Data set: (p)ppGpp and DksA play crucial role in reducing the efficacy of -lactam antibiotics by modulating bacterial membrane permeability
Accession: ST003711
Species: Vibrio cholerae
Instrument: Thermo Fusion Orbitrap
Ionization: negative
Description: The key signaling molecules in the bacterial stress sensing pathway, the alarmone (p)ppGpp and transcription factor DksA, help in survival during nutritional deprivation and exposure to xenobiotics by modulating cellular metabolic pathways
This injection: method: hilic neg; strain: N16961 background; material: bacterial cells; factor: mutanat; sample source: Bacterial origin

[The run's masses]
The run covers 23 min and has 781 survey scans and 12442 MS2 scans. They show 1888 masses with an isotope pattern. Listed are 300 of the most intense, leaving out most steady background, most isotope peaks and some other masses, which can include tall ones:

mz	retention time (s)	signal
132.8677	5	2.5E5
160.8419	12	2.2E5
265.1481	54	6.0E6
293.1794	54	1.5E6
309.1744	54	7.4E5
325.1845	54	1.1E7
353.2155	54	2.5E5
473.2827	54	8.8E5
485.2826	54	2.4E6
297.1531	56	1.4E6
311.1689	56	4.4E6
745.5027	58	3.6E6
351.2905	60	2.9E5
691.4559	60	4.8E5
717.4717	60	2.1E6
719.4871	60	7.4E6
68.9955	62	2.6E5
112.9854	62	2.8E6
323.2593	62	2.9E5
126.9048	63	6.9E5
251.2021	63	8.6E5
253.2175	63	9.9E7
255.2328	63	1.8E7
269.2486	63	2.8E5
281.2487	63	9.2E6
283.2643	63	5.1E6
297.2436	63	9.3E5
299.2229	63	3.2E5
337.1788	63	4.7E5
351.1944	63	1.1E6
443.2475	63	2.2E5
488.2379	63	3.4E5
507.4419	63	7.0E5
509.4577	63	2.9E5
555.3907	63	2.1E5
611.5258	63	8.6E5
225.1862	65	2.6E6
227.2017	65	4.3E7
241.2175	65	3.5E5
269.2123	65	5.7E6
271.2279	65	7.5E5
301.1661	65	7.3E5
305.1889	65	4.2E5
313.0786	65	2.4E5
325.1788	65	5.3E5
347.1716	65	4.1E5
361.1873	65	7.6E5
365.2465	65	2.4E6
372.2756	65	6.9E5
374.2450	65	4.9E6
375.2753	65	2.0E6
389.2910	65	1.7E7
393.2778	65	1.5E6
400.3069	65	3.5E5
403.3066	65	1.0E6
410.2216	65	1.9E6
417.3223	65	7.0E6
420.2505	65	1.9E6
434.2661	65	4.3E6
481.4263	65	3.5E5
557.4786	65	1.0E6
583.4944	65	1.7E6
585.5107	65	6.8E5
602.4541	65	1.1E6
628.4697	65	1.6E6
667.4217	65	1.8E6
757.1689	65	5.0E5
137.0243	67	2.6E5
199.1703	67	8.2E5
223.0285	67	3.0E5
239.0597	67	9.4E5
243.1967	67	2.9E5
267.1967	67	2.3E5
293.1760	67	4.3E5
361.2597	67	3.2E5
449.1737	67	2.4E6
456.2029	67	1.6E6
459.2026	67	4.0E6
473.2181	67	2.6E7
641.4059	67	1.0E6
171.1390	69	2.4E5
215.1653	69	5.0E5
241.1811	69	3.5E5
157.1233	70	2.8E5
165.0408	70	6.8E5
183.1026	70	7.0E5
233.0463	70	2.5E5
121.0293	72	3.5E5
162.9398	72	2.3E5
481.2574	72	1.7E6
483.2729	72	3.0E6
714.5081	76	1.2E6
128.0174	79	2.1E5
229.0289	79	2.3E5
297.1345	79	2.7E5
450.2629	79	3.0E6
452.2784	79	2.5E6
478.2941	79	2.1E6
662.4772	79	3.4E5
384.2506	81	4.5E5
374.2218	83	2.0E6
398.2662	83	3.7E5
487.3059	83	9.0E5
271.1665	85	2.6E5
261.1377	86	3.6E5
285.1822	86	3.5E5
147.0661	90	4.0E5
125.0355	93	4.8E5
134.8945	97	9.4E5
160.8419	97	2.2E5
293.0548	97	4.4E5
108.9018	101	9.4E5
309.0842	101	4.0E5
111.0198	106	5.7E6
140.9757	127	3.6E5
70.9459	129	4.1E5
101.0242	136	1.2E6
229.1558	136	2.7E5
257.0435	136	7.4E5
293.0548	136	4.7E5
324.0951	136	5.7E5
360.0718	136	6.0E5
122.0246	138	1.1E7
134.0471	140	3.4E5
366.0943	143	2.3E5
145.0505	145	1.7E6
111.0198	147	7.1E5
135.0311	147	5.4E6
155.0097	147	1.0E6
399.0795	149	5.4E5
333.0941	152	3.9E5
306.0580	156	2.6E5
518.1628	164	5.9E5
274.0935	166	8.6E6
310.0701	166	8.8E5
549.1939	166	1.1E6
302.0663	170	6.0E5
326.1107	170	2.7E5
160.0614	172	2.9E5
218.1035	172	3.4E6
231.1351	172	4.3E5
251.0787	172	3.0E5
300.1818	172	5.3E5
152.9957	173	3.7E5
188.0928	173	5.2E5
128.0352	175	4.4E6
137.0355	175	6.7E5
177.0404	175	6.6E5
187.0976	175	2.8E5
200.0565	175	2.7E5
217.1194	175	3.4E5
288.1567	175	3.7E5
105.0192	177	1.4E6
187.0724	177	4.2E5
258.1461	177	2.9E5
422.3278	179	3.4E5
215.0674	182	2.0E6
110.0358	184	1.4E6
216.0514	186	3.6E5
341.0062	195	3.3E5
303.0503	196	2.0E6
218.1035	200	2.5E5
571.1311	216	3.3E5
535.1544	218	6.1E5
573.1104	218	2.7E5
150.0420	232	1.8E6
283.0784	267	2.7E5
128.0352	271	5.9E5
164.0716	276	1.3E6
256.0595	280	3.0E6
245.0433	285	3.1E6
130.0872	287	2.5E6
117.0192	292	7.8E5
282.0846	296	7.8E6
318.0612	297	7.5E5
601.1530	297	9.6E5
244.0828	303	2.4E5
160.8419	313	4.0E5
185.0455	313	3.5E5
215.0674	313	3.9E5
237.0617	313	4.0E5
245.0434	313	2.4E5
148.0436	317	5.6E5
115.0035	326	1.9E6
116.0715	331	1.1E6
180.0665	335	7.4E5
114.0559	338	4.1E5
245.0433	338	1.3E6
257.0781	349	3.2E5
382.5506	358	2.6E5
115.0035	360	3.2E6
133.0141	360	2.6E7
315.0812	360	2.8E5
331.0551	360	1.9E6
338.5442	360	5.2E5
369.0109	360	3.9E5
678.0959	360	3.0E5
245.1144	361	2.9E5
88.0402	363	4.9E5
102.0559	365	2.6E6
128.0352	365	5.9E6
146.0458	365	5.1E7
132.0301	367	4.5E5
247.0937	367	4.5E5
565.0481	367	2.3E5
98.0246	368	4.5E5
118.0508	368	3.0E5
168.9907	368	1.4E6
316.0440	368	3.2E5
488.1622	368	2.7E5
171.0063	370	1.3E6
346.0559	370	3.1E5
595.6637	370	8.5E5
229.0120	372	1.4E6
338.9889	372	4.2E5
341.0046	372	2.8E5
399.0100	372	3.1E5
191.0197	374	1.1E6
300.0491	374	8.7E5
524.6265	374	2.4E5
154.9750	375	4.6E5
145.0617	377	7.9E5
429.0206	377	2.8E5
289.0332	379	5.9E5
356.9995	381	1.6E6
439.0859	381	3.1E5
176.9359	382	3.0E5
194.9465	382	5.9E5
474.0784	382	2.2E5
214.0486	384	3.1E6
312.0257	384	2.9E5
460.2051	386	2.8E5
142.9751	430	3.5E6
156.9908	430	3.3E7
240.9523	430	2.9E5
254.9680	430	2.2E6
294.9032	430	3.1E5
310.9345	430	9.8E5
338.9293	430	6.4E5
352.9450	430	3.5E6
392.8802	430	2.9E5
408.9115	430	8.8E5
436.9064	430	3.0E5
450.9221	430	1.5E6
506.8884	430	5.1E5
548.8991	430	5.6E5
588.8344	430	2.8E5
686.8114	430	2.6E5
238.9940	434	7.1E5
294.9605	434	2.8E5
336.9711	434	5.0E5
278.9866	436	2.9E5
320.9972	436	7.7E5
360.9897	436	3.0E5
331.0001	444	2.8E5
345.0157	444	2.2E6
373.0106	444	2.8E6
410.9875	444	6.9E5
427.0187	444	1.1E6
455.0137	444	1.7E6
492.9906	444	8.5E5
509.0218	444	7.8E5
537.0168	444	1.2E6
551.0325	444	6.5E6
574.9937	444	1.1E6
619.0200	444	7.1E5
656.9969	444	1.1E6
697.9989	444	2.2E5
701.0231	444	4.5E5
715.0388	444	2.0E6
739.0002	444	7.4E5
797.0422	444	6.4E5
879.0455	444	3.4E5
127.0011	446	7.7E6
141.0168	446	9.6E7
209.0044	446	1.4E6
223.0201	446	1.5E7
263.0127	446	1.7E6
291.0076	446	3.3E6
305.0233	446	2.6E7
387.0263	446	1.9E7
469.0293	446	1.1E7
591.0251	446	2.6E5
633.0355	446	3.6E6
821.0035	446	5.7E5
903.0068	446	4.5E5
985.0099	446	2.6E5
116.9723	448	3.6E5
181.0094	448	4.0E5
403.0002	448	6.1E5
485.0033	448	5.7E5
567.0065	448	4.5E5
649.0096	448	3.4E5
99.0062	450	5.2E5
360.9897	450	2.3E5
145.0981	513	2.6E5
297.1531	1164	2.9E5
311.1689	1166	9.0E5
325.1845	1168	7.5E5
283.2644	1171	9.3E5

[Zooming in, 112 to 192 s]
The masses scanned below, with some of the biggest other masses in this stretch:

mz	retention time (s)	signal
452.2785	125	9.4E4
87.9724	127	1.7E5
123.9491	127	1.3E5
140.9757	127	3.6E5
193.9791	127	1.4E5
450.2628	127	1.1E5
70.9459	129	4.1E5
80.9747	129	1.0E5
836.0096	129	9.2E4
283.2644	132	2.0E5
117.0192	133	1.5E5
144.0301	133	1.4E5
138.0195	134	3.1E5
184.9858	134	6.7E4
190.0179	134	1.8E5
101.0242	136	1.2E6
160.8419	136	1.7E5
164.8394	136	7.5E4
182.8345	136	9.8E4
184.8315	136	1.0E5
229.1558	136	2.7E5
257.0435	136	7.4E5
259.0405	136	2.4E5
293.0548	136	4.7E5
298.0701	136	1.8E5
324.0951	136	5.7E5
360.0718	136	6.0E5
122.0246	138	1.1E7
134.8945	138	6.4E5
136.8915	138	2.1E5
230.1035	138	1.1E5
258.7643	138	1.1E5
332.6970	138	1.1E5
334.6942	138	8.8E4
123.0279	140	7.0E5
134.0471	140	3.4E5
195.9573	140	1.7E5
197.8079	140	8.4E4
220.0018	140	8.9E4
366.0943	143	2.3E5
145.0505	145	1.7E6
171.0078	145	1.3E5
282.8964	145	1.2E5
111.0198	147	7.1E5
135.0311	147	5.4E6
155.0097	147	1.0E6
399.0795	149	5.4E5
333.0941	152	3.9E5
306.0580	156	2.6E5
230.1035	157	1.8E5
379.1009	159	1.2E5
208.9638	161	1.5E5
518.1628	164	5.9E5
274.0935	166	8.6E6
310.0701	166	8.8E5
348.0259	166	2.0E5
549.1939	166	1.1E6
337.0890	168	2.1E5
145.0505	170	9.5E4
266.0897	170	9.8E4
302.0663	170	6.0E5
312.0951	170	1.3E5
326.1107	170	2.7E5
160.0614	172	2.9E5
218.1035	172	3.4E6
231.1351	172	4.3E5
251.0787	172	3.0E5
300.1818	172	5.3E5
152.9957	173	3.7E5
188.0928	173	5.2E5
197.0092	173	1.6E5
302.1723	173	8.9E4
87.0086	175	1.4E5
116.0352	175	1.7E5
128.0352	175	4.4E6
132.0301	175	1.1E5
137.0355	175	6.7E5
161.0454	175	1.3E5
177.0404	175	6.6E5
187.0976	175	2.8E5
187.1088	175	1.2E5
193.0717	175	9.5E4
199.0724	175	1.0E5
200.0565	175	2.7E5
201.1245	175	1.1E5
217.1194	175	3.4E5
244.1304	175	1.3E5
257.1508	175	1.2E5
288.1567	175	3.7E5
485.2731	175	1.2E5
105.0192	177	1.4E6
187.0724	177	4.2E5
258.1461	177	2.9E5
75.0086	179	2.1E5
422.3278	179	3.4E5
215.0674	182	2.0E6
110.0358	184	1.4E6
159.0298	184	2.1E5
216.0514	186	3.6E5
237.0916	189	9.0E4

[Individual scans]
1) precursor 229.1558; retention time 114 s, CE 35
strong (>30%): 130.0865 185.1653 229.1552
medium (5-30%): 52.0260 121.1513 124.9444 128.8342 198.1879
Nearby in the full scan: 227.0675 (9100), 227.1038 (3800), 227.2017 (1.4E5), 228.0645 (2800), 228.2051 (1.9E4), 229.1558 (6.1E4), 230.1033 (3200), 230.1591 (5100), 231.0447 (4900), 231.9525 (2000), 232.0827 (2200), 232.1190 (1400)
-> Best ion formula, uncertain: C11H21N2O3-. A better scan would help confirm this.

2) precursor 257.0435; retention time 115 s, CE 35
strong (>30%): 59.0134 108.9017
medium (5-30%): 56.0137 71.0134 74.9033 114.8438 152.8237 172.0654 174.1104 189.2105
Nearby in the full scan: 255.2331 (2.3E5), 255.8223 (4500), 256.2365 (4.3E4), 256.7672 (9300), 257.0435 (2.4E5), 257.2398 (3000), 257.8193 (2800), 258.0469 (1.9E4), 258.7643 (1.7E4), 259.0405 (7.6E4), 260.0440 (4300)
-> Reads as inorganic or metal-containing ion. A better scan would help confirm this.

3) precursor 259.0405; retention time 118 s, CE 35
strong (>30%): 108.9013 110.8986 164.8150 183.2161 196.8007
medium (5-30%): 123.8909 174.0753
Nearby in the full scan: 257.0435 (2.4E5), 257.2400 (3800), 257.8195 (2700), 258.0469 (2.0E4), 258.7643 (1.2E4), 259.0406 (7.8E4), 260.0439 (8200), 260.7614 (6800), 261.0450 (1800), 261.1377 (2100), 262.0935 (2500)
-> Reads as inorganic or metal-containing ion.

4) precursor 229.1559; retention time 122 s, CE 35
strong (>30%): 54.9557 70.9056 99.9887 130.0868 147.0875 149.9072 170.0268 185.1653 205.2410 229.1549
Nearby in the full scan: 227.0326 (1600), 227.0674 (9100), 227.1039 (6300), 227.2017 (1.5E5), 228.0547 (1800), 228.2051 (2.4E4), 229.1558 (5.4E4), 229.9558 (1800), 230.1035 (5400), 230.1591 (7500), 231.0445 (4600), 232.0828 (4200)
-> Best ion formula, uncertain: C11H21N2O3-. A better scan would help confirm this. Much of the strong signal is not assigned to this ion.

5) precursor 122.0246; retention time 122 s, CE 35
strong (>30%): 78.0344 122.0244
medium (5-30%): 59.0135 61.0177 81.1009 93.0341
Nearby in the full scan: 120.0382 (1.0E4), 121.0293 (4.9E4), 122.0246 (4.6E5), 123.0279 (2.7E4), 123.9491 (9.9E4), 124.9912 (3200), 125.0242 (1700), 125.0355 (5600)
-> Ion C6H4NO2-, likely [M-H]- of C6H5NO2; structure open.

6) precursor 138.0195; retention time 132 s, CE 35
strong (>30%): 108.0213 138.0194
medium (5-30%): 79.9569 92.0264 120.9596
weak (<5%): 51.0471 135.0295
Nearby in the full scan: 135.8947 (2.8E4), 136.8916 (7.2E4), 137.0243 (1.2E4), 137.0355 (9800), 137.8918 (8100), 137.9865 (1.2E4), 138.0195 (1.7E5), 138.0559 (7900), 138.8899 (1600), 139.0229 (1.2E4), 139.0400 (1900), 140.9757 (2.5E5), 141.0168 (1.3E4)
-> Composition C6H4NO3-; not identified further.

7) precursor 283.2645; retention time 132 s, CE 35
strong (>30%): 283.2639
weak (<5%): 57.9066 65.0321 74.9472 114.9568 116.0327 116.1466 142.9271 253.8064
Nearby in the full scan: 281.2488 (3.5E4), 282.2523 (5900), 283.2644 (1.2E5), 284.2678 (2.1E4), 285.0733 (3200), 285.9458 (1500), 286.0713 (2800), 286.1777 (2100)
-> Best ion formula, uncertain: C18H35O2-.

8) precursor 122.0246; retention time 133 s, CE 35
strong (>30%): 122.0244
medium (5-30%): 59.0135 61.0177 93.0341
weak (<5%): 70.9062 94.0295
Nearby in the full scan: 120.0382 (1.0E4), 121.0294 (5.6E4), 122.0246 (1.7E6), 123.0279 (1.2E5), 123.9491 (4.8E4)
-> Best ion formula, uncertain: C6H4NO2-.

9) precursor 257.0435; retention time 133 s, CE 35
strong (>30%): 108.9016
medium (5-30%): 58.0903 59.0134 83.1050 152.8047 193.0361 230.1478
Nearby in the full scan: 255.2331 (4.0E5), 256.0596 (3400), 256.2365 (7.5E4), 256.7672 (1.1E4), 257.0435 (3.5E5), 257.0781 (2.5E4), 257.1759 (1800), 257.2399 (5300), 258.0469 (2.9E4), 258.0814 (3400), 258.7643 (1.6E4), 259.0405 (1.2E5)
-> Reads as inorganic or metal-containing ion. A better scan would help confirm this.

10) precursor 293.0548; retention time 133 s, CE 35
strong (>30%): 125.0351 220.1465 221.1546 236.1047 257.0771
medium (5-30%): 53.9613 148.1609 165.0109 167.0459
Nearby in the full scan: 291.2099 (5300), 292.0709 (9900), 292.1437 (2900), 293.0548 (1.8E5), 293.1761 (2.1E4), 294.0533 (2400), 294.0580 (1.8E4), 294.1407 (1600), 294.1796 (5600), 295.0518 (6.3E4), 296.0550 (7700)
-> Tentatively 5-Methyluridine, Cc1cn(C2OC(CO)C(O)C2O)c(=O)[nH]c1=O or a related isomer (C10H14N2O6, [M+Cl]-).

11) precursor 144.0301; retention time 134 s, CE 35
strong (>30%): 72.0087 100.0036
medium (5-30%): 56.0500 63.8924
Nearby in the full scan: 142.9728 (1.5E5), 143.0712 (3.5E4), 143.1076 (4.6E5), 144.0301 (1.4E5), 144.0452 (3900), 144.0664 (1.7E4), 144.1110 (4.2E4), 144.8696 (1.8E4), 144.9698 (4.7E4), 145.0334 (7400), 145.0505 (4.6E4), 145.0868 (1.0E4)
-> Composition C5H6NO4-; not identified further.
Assigned peaks: 100.0036 C3H2NO3- (C2H4O lost) | 72.0087 C2H2NO2- (C3H4O2 lost) | 56.0500 C3H6N- (C2O4 lost)

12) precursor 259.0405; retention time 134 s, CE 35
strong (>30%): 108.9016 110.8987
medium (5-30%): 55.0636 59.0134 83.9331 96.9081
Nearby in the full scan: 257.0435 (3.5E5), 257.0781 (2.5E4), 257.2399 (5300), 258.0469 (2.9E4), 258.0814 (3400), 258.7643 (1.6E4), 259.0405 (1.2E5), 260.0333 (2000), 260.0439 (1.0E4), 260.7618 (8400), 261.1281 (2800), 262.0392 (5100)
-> Reads as inorganic or metal-containing ion. A better scan would help confirm this.

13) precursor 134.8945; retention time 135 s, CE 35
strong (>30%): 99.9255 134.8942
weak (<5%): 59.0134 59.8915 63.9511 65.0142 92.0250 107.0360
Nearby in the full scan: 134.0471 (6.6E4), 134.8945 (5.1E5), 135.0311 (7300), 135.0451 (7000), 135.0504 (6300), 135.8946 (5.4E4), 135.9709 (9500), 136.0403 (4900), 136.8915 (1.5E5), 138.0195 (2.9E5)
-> Not annotated.

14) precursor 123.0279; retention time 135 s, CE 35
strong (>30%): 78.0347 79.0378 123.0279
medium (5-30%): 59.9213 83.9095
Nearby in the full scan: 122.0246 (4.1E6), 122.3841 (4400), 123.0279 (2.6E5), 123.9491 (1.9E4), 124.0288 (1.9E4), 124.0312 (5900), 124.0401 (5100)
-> Ion C6H4NO2-, likely [M-H]- of C6H5NO2; structure open. What was isolated is the M+1 isotope of that ion.

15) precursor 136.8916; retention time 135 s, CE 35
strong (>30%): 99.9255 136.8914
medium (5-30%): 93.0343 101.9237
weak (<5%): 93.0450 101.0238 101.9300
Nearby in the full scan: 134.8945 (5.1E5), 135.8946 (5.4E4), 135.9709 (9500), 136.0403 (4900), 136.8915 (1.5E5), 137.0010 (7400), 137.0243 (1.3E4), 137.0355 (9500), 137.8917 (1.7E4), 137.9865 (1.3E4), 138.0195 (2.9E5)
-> Reads as inorganic or metal-containing ion. A better scan would help confirm this.

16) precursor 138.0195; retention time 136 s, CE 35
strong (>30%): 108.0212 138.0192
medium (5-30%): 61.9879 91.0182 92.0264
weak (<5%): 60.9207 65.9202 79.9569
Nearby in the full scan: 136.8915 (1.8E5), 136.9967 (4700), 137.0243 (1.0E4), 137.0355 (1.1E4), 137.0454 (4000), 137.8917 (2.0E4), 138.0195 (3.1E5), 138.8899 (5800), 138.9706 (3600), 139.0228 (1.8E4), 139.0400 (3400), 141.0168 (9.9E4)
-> Composition C6H4NO3-; not identified further.

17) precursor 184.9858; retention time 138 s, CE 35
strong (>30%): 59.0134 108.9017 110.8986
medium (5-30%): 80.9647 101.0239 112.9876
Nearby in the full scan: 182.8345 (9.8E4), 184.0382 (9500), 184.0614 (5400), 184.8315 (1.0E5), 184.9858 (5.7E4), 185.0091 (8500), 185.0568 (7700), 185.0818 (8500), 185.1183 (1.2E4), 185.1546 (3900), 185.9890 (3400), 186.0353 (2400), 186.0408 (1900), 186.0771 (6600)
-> Reads as inorganic or metal-containing ion. The spectrum may be mixed.

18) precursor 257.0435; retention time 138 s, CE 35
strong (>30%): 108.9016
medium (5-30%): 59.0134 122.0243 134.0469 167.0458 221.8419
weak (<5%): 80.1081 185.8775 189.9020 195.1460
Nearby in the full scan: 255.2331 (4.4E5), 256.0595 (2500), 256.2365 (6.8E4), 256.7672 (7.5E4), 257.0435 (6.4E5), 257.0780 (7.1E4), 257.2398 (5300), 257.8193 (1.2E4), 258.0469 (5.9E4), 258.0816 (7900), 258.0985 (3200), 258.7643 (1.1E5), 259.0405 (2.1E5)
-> Best ion formula, uncertain: C8H14ClO7-. Another ion of the same compound would help confirm this. Much of the strong signal is not assigned to this ion.

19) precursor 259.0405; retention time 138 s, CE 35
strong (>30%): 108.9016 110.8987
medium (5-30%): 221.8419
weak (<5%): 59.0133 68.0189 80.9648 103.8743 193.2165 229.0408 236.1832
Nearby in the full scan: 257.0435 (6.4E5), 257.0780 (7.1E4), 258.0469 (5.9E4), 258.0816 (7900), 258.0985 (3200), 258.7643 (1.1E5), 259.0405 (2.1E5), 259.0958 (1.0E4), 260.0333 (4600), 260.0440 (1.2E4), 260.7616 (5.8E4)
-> Reads as inorganic or metal-containing ion.

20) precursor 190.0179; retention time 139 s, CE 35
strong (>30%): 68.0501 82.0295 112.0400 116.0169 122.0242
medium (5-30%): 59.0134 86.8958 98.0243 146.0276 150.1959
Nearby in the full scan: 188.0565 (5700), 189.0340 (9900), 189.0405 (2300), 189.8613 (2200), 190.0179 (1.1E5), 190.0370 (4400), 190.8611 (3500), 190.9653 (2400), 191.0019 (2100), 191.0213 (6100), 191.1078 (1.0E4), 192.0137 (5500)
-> Best ion formula, uncertain: C6H8NO4S-.
Assigned peaks: 146.0276 C5H8NO2S- (CO2 lost) | 122.0242 C6H4NO2- | 116.0169 C4H6NOS- (C2H2O3 lost) | 112.0400 C5H6NO2- (CH2O2S lost) | 98.0243 C4H4NO2- (C2H4O2S lost) | 82.0295 C4H4NO- (C2H4O3S lost) | 68.0501 C4H6N- (C2H2O4S lost) | 59.0134 C2H3O2- (C4H5NO2S lost)

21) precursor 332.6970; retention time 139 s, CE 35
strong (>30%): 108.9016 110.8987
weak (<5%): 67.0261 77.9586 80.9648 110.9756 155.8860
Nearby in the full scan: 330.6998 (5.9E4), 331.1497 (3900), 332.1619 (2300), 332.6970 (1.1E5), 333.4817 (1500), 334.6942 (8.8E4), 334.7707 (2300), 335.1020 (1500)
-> Reads as inorganic or metal-containing ion. A better scan would help confirm this.

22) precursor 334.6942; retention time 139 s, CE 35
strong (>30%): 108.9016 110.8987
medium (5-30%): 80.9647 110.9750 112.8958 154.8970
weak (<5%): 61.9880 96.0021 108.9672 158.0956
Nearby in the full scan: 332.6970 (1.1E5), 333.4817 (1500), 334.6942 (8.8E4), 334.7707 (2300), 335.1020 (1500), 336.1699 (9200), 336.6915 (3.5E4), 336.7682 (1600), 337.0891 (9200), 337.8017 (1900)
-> Reads as inorganic or metal-containing ion.

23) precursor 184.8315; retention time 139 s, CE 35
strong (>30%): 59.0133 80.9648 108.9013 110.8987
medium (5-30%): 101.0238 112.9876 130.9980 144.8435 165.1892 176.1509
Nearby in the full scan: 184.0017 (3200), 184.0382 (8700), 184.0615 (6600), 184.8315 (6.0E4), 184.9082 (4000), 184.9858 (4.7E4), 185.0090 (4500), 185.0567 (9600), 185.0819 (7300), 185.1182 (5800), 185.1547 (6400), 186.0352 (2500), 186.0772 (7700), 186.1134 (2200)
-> Reads as inorganic or metal-containing ion. The spectrum may be mixed.

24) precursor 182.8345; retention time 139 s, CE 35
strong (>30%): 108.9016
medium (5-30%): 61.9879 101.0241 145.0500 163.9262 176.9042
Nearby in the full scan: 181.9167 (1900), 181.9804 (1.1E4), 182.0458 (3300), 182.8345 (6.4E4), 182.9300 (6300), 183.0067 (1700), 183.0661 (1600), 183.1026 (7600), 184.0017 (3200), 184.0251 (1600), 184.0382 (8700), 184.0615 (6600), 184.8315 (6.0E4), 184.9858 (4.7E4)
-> Unassigned.

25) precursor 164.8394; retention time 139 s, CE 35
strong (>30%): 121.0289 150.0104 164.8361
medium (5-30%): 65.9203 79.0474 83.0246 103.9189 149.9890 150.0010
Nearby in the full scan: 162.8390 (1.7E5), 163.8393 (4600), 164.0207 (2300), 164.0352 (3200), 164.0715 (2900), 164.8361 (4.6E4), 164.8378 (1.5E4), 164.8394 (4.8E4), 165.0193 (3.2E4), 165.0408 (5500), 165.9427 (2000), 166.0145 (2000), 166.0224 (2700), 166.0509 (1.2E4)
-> No confident match or formula. The spectrum may be mixed.

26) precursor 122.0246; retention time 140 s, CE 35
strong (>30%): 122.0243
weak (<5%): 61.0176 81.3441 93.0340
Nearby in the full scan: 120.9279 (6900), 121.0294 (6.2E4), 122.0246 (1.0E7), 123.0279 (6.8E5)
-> Composition C6H4NO2-; not identified further. A better scan would help confirm this.

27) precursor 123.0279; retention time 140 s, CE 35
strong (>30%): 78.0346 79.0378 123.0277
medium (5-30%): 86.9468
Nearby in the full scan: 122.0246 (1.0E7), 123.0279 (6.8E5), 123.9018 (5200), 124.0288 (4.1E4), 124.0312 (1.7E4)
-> Ion C6H4NO2-, likely [M-H]- of C6H5NO2; structure open. What was isolated is the M+1 isotope of that ion.

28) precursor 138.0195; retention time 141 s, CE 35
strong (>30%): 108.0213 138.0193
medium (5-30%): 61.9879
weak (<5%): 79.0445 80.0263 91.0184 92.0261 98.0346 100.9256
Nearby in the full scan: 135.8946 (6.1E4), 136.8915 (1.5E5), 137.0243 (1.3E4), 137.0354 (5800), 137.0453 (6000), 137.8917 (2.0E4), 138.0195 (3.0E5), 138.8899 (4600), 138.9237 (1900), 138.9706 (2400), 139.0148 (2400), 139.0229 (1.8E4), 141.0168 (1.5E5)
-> Composition C6H4NO3-; not identified further.

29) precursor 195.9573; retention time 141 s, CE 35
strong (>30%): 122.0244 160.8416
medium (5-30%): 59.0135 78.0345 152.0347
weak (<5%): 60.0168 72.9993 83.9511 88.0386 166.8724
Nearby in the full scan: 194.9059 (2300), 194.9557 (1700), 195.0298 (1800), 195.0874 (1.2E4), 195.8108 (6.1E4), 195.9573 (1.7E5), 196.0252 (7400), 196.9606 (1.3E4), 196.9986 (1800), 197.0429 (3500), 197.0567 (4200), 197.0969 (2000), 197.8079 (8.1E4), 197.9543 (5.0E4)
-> No confident match or formula.

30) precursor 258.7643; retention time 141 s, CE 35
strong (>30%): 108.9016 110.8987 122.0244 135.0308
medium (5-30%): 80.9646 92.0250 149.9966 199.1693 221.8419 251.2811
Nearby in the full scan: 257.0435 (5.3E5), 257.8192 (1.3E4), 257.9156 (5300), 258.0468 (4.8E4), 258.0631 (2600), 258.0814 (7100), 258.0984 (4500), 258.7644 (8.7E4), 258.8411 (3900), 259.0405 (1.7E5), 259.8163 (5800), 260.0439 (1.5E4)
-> Unassigned. The spectrum may be mixed.

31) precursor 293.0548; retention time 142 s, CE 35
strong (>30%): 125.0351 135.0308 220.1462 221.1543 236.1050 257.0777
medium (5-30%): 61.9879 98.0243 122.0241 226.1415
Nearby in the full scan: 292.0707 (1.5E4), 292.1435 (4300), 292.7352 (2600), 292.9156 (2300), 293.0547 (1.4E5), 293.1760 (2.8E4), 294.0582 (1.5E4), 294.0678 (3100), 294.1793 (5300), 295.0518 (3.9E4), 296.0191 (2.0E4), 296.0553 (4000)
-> Composition C10H14ClN2O6-; not identified further. A better scan would help confirm this. Much of the strong signal is not assigned to this ion.

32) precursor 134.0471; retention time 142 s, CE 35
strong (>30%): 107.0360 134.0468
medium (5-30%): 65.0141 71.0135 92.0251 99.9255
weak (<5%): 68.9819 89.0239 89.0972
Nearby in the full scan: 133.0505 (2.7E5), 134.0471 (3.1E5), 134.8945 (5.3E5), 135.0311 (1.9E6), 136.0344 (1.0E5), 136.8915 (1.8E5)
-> [M-H]- of C5H5N5, probably Adenine, Nc1nc[nH]c2ncnc1-2.
Assigned peaks: 134.0468 precursor | 107.0360 C4H3N4- (HCN lost) | 92.0251 C4H2N3- (CH2N2 lost) | 65.0141 C3HN2- (C2H3N3 lost)
Ranked candidates for C5H5N5 [M-H]-: Adenine, Nc1nc[nH]c2ncnc1-2 74% | none of these 26%

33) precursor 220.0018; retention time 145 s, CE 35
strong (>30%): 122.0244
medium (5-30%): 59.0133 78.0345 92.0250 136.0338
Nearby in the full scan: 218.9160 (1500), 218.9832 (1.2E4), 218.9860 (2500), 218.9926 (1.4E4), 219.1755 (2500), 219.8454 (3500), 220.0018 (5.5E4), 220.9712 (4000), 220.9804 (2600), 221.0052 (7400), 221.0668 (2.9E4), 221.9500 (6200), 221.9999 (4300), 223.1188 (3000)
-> Losses from the precursor: H3PO4 to 122.0244. Ranked ion formulas (unconfirmed): C6H7NO6P-, score 0.80; C7H7ClNO5-, score 0.20. Top candidate: [M-H]- of C6H8NO6P. Assuming C6H7NO6P-: assigned product ions: 122.0244 C6H4NO2-, 78.0345 C5H4N-, 59.0133 C2H3O2-.

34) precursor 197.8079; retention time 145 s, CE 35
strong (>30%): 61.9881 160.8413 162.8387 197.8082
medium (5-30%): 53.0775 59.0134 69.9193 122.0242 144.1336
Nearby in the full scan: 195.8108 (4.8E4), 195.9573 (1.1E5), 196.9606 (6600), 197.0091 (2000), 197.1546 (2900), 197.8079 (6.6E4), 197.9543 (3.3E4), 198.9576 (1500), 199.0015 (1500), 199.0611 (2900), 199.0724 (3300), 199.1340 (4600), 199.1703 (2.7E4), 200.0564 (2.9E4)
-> Reads as inorganic or metal-containing ion. A better scan would help confirm this.

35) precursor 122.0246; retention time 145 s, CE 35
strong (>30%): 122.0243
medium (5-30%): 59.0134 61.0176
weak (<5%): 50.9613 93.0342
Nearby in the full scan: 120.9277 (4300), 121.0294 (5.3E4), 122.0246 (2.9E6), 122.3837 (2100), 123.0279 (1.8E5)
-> Best ion formula, uncertain: C6H4NO2-. A better scan would help confirm this.

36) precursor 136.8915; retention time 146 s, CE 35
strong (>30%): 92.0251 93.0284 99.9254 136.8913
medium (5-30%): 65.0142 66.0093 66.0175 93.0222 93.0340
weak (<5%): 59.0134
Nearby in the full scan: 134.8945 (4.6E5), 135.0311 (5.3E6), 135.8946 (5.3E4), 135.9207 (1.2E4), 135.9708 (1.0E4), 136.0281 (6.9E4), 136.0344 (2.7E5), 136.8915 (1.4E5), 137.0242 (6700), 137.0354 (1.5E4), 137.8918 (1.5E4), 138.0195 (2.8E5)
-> Reads as inorganic or metal-containing ion. A better scan would help confirm this.

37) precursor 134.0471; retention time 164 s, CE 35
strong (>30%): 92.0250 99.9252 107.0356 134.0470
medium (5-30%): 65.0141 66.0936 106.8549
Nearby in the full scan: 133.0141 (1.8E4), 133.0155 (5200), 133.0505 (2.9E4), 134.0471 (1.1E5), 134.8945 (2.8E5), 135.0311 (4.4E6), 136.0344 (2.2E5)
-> Composition C5H4N5-; not identified further. May be an in-source fragment.
Assigned peaks: 134.0470 precursor | 107.0356 C4H3N4- (HCN lost) | 92.0250 C4H2N3- (CH2N2 lost) | 65.0141 C3HN2- (C2H3N3 lost)

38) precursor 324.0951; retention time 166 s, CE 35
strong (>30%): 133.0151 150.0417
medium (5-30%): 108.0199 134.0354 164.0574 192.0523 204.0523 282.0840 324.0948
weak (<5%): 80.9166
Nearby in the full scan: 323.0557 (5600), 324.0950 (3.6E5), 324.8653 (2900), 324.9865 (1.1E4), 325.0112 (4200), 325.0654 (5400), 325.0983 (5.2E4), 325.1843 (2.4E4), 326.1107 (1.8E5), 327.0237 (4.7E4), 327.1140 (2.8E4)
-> Composition C12H14N5O6-; not identified further. Likely class: Purine nucleosides.
Assigned peaks: 324.0948 precursor | 282.0840 C10H12N5O5- (C2H2O lost) | 204.0523 C8H6N5O2- (C4H8O4 lost) | 192.0523 C7H6N5O2- (C5H8O4 lost) | 164.0574 C6H6N5O- (C6H8O5 lost) | 150.0417 C5H4N5O- (C7H10O5 lost) | 134.0354 C6H4N3O- (C6H10N2O5 lost) | 108.0199 C4H2N3O-

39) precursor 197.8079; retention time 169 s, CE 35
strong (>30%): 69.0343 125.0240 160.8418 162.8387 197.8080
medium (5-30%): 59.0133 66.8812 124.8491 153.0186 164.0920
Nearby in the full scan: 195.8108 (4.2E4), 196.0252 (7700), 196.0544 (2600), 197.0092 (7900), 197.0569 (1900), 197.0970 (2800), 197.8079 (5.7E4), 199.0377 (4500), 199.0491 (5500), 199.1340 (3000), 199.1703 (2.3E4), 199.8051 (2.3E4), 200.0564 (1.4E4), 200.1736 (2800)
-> Reads as inorganic or metal-containing ion. A better scan would help confirm this.

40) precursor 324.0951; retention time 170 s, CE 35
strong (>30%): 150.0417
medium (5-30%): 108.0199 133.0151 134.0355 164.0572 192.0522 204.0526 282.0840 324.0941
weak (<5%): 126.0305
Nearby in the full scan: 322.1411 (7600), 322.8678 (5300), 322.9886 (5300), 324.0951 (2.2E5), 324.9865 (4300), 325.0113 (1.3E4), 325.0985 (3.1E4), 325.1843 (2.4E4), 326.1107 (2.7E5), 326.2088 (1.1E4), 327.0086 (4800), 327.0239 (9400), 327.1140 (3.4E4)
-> Composition C12H14N5O6-; not identified further. Likely class: Purine nucleosides.
Assigned peaks: 324.0941 precursor | 282.0840 C10H12N5O5- (C2H2O lost) | 204.0526 C8H6N5O2- (C4H8O4 lost) | 192.0522 C7H6N5O2- (C5H8O4 lost) | 164.0572 C6H6N5O- (C6H8O5 lost) | 150.0417 C5H4N5O- (C7H10O5 lost) | 134.0355 C6H4N3O- (C6H10N2O5 lost) | 126.0305 C4H4N3O2- (C8H10N2O4 lost) | 108.0199 C4H2N3O-

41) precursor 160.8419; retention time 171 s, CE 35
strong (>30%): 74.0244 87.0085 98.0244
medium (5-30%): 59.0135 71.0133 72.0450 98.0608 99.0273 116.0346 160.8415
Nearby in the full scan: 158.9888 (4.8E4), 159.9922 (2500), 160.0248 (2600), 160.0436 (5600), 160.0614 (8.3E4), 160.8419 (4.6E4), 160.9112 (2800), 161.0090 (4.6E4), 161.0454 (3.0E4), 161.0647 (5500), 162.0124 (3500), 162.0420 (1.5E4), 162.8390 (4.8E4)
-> Unassigned. The spectrum may be mixed.

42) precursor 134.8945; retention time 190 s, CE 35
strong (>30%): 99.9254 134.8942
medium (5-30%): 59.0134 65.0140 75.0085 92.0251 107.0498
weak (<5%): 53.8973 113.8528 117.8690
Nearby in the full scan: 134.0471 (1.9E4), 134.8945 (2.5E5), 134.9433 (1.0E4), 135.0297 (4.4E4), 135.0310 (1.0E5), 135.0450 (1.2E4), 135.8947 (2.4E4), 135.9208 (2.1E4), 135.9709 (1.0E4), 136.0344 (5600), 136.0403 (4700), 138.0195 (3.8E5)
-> Unknown.

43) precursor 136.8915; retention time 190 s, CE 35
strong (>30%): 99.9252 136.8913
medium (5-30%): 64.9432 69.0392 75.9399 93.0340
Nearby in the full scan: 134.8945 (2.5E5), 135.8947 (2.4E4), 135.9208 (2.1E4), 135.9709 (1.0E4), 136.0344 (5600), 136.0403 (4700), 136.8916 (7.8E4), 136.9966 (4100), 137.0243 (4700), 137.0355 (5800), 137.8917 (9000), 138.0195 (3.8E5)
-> Reads as inorganic or metal-containing ion.

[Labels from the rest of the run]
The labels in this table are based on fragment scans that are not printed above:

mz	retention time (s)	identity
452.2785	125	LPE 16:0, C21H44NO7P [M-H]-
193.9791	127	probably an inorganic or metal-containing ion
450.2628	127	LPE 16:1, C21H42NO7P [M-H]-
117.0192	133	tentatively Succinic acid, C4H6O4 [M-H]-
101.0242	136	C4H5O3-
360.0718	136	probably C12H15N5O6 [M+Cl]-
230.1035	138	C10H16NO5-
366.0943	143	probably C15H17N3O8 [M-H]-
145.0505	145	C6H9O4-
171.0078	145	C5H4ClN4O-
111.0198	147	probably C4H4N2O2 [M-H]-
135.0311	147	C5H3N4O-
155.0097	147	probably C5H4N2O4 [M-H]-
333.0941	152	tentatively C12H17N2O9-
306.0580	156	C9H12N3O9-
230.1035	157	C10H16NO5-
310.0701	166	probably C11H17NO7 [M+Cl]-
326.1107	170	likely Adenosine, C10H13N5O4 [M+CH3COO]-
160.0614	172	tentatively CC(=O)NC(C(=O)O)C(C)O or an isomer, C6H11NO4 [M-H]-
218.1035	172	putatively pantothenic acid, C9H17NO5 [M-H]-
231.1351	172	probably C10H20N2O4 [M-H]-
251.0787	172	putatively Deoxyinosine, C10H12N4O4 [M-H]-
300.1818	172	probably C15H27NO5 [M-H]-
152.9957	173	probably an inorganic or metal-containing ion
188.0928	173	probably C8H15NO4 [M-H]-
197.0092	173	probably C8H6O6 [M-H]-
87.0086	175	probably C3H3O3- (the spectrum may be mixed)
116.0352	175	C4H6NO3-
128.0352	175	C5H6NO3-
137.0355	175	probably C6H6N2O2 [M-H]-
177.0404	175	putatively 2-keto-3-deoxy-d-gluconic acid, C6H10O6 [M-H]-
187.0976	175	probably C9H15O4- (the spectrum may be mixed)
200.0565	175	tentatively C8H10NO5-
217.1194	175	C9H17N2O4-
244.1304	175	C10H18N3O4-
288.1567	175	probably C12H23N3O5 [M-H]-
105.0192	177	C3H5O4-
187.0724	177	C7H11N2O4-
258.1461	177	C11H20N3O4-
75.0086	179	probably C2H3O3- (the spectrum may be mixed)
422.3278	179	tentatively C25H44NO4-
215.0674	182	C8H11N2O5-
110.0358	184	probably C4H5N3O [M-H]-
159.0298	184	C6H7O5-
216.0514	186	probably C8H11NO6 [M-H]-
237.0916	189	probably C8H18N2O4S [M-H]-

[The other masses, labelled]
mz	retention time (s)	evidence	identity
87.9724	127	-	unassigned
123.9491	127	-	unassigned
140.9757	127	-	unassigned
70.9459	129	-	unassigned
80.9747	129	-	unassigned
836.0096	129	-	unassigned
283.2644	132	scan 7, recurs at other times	tentatively C18H35O2- (perhaps background, or a peak's tail)
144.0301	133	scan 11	C5H6NO4-
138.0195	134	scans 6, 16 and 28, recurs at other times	probably C6H4NO3- (perhaps background, or a peak's tail)
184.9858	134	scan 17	probably an inorganic or metal-containing ion
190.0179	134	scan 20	tentatively C6H8NO4S-
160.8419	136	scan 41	unassigned
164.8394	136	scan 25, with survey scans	probably an isotope peak of 162.8422
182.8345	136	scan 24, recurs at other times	unassigned (perhaps background, or a peak's tail)
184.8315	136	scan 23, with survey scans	probably an isotope peak of 182.8345
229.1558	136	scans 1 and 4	tentatively C11H21N2O3-
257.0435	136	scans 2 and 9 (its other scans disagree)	probably an inorganic or metal-containing ion
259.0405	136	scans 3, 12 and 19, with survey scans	probably an isotope peak of 257.0435
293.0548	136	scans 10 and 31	tentatively 5-Methyluridine or an isomer, C10H14N2O6 [M+Cl]-
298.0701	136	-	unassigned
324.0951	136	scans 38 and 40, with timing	probably [M-H]- of the molecule that gives 360.0718 (C12H15N5O6)
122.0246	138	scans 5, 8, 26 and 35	probably C6H5NO2 [M-H]-
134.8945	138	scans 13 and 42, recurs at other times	unassigned (perhaps background, or a peak's tail)
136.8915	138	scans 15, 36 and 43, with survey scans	probably an isotope peak of 134.8945
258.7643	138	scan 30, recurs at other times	unassigned (perhaps background, or a peak's tail)
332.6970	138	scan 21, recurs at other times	probably an inorganic or metal-containing ion (perhaps background, or a peak's tail)
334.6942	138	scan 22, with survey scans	probably an isotope peak of 332.6970
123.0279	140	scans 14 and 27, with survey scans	probably an isotope peak of 122.0246
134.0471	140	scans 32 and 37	likely Adenine, C5H5N5 [M-H]-
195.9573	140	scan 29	unassigned
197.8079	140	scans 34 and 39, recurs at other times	probably an inorganic or metal-containing ion (perhaps background, or a peak's tail)
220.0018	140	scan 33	unassigned
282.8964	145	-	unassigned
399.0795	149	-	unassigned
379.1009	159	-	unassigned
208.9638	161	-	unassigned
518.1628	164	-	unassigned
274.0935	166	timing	probably [M-H]- of the molecule that gives 310.0701 (C11H17NO7)
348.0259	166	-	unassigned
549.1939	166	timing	probably [2M-H]- of the molecule that gives 310.0701 (C11H17NO7)
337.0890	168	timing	probably [M+NO3]- of the molecule that gives 310.0701 (C11H17NO7)
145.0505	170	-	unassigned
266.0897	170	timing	probably [M-H]- of the molecule that gives 326.1107 (likely Adenosine)
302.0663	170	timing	probably [M+Cl]- of the molecule that gives 326.1107 (likely Adenosine)
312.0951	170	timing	probably [M+HCOO]- of the molecule that gives 326.1107 (likely Adenosine)
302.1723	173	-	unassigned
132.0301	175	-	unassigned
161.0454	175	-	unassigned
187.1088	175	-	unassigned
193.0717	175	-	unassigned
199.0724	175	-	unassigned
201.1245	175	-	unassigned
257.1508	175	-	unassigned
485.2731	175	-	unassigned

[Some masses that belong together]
- At 136 s, 2 masses probably come from one molecule, C12H15N5O6: 360.0718 [M+Cl]- and 324.0951 [M-H]-.
- At 166 s, 4 masses probably come from one molecule, C11H17NO7: 310.0701 [M+Cl]-, 274.0935 [M-H]-, 337.0890 [M+NO3]- and 549.1939 [2M-H]-.
- At 170 s, 4 masses probably come from one molecule, likely Adenosine (C10H13N5O4): 326.1107 [M+CH3COO]-, 266.0897 [M-H]-, 312.0951 [M+HCOO]- and 302.0663 [M+Cl]-.